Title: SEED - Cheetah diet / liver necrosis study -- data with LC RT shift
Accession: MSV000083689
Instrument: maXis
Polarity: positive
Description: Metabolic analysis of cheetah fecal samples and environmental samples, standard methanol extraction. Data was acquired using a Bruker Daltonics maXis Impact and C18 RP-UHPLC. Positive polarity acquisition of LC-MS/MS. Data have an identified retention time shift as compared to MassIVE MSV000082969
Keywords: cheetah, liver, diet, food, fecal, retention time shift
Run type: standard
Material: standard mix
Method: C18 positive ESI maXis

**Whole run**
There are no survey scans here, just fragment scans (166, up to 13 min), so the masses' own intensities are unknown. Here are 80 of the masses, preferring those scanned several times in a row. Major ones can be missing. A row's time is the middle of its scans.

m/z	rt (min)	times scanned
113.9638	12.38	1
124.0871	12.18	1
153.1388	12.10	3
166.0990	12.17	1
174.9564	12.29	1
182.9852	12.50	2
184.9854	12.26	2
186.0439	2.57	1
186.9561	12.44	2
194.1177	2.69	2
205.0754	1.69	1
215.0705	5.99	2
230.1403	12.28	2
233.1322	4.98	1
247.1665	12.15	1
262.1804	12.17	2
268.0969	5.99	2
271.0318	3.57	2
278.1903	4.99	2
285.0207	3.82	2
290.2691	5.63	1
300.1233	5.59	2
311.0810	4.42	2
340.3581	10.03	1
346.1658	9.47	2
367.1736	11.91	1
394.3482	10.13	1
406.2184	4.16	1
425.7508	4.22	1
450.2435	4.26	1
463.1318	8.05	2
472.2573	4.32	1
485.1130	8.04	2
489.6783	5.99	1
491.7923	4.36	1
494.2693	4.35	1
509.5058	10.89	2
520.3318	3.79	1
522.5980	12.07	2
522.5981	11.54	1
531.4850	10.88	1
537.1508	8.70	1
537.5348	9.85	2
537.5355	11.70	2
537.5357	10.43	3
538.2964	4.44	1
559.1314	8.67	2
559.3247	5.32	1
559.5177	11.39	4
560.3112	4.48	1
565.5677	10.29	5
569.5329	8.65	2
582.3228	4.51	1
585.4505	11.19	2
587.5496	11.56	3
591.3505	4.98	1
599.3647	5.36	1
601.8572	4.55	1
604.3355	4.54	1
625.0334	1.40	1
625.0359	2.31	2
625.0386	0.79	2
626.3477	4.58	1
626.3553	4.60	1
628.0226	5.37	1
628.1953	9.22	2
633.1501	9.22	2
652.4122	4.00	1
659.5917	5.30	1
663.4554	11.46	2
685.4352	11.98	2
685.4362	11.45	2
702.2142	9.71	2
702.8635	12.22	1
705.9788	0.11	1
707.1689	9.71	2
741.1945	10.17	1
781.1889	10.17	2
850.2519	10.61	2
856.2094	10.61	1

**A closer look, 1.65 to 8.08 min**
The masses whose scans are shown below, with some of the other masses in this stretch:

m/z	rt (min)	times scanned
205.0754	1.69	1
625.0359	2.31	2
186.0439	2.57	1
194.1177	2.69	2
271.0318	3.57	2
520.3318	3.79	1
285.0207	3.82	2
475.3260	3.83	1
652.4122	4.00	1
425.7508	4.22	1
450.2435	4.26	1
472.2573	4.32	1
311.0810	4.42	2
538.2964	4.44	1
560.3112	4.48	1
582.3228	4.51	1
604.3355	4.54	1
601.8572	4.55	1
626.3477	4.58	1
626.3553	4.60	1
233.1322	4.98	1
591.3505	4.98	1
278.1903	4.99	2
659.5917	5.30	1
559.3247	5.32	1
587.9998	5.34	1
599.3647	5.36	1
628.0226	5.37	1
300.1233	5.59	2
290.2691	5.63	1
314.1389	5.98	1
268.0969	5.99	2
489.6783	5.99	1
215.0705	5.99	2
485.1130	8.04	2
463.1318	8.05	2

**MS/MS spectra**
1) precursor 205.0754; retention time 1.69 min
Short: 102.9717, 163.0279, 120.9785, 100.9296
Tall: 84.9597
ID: Reads as inorganic or metal-containing ion.

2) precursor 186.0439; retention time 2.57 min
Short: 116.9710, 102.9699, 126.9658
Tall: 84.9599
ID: Likely calcium adduct ion: CaC6H12NO3+. This scan alone may not settle the call.

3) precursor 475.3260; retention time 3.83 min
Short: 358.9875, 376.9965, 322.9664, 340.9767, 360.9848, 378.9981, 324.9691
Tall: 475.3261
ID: Composition C24H44N4NaO4+; not identified further. Another ion of the same compound would help confirm this.

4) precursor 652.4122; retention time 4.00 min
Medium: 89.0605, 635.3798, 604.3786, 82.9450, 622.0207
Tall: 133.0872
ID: Best ion formula, uncertain: C28H62NO15+.

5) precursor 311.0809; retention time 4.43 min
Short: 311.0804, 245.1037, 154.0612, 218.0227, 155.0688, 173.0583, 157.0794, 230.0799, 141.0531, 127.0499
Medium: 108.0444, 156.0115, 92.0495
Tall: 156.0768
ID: [M+H]+ of C12H14N4O4S, probably Sulfadimethoxine, COc1cc(NS(=O)(=O)c2ccc(N)cc2)nc(OC)n1.
Annotated peaks:
- 92.0495 = C6H6N+ (*c1ccc(N)cc1)
- 108.0444 = C6H6NO+
- 154.0612 = C6H8N3O2+ (*Nc1cc(OC)nc(OC)n1)
- 156.0115 = C6H6NO2S+ (*S(=O)(=O)c1ccc(N)cc1)
- 156.0768 = C6H10N3O2+ (*Nc1cc(OC)nc(OC)n1)
- 218.0227 = C6H8N3O4S+ (*S(=O)(=O)Nc1cc(OC)nc(OC)n1)
- 245.1037 = C12H13N4O2+ (loss of H2O2S)
- 311.0804 = precursor
Structure candidates for C12H14N4O4S [M+H]+, most likely first:
- Sulfadimethoxine, COc1cc(NS(=O)(=O)c2ccc(N)cc2)nc(OC)n1, p=79%
- sulphamoprine, COc1cc(OC)nc(NS(=O)(=O)c2ccc(N)cc2)n1, p=9%
- Sulfadoxine, COc1ncnc(NS(=O)(=O)c2ccc(N)cc2)c1OC, p=5%
- other, p=7%

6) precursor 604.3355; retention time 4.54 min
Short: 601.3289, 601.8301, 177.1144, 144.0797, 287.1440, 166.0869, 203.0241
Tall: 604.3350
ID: Best ion formula, uncertain: C27H50N5O8S+. This scan alone may not settle the call.

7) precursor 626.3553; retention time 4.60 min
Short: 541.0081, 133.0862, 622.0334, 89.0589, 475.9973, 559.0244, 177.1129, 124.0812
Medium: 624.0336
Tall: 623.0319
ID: Best ion formula, uncertain: C33H48N5O7+. Another ion of the same compound would help confirm this. Some main peaks are unassigned, so the spectrum may be mixed.

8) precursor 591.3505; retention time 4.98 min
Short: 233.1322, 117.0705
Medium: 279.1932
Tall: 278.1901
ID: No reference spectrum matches. Ranked ion formulas (unconfirmed): C29H55N2O6S2+ 0.25.

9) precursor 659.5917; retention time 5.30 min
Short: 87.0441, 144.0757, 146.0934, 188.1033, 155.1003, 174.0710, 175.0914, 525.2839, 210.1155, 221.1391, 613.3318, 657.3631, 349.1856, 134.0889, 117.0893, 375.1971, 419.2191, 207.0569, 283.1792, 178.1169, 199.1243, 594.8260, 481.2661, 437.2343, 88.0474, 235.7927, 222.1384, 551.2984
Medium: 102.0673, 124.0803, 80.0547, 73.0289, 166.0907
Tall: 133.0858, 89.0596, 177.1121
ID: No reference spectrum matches. Formula: undetermined. Fragments with one fitting formula: 133.0858 C6H13O3+, 89.0596 C4H9O2+, 87.0441 C4H7O2+, 73.0289 C3H5O2+. Commonly read as 133.0858 (polyethylene glycol unit), 89.0596 (polyethylene glycol unit), though other structures fit.

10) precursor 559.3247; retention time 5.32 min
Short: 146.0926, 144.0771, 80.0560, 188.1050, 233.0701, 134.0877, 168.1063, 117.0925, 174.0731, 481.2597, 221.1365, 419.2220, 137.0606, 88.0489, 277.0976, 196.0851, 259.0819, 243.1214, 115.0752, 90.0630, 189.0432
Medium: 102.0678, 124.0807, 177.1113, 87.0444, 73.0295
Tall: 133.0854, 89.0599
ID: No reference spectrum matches. Formula: undetermined. Fragments with one fitting formula: 89.0599 C4H9O2+, 87.0444 C4H7O2+. Commonly read as 89.0599 (polyethylene glycol unit), though other structures fit.

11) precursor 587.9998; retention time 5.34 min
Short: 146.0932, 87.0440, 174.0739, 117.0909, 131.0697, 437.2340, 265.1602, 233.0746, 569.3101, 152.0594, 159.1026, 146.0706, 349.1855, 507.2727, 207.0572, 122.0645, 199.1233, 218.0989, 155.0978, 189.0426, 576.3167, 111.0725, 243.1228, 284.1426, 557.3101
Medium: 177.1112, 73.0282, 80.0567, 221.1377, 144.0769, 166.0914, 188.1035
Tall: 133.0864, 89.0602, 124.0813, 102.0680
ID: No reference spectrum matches. Formula: undetermined. Fragments with one fitting formula: 146.0706 C8H8N3+, 144.0769 C5H10N3O2+, 133.0864 C6H13O3+, 89.0602 C4H9O2+, 87.0440 C4H7O2+, 73.0282 C3H5O2+. Commonly read as 133.0864 (polyethylene glycol unit), 89.0602 (polyethylene glycol unit), though other structures fit.

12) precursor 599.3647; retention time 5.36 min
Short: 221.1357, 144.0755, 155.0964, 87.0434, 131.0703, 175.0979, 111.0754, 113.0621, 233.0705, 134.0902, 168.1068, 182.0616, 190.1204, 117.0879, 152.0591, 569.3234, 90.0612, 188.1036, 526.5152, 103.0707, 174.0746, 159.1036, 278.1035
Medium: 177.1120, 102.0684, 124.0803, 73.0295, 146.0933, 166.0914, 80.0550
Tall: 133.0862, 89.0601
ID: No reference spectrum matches. Formula: undetermined. Fragments with one fitting formula: 133.0862 C6H13O3+, 131.0703 C6H11O3+, 89.0601 C4H9O2+, 87.0434 C4H7O2+. Commonly read as 133.0862 (polyethylene glycol unit), 89.0601 (polyethylene glycol unit), though other structures fit.

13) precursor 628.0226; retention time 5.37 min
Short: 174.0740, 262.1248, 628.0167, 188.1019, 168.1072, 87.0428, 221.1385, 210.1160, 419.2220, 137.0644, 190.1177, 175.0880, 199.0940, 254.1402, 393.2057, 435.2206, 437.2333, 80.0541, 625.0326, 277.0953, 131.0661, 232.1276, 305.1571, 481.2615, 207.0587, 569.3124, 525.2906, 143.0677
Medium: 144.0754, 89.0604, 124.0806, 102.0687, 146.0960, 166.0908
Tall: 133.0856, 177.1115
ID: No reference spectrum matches. Formula: undetermined. Fragments with one fitting formula: 146.0960 C10H12N+, 89.0604 C4H9O2+. Commonly read as 89.0604 (polyethylene glycol unit), though other structures fit.

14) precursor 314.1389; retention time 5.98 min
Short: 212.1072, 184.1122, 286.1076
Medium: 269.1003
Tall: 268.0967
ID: [M+H]+ of C18H19NO4, probably Coumarin 314, CCOC(=O)c1cc2cc3c4c(c2oc1=O)CCCN4CCC3.
Annotated peaks:
- 184.1122 = C13H14N+
- 212.1072 = C14H14NO+
- 268.0967 = C16H14NO3+ (loss of C2H6O)
- 286.1076 = C16H16NO4+ (loss of C2H4)
Structure candidates for C18H19NO4 [M+H]+, most likely first:
- Coumarin 314, CCOC(=O)c1cc2cc3c4c(c2oc1=O)CCCN4CCC3, p=89%
- other, p=11%

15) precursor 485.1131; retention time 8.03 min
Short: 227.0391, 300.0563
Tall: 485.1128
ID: Reads as siloxane background ion. This scan alone may not settle the call.

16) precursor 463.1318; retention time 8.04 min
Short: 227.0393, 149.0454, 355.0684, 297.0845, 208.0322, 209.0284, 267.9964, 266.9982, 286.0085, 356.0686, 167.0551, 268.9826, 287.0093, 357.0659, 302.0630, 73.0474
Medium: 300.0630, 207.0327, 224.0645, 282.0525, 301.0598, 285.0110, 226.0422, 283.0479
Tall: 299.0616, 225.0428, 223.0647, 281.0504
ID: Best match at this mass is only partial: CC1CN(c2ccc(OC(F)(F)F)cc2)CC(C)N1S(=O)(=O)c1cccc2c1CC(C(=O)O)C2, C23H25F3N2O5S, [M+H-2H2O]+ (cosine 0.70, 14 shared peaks). Formula: undetermined.

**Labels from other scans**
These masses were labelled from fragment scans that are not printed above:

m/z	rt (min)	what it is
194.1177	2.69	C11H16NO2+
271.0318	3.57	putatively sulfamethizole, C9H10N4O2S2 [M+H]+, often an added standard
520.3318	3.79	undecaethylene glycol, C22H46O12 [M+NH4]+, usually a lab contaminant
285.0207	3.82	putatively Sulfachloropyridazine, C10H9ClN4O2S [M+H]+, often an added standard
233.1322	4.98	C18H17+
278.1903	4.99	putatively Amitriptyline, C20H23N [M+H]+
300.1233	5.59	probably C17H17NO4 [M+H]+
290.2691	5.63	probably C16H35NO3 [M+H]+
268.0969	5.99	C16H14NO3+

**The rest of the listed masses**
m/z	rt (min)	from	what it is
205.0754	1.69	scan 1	probably an inorganic or metal-containing ion
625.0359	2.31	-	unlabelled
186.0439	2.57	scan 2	probably a calcium adduct ion
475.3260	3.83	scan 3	probably C24H44N4NaO4+
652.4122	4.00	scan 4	tentatively C28H62NO15+
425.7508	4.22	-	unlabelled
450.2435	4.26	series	probably a PEG-type polymer or detergent, one of a series with steps of C2H4O
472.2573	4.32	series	probably a PEG-type polymer or detergent, one of a series with steps of C2H4O
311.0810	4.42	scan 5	likely Sulfadimethoxine, C12H14N4O4S [M+H]+, often an added standard
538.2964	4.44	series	probably a PEG-type polymer or detergent, one of a series with steps of C2H4O
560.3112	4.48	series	probably a PEG-type polymer or detergent, one of a series with steps of C2H4O
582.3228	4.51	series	probably a PEG-type polymer or detergent, one of a series with steps of C2H4O
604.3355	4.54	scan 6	tentatively C27H50N5O8S+
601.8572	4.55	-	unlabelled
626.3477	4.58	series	probably a PEG-type polymer or detergent, one of a series with steps of C2H4O
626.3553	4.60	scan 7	tentatively C33H48N5O7+ (the spectrum may be mixed)
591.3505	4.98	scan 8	unlabelled
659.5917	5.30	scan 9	unlabelled
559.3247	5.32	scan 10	unlabelled
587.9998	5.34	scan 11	unlabelled
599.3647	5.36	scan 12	unlabelled
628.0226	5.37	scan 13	unlabelled
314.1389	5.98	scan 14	likely Coumarin 314, C18H19NO4 [M+H]+, usually a lab contaminant
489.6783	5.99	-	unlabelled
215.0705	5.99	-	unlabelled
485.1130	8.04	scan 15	probably a siloxane background ion
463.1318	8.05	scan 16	unlabelled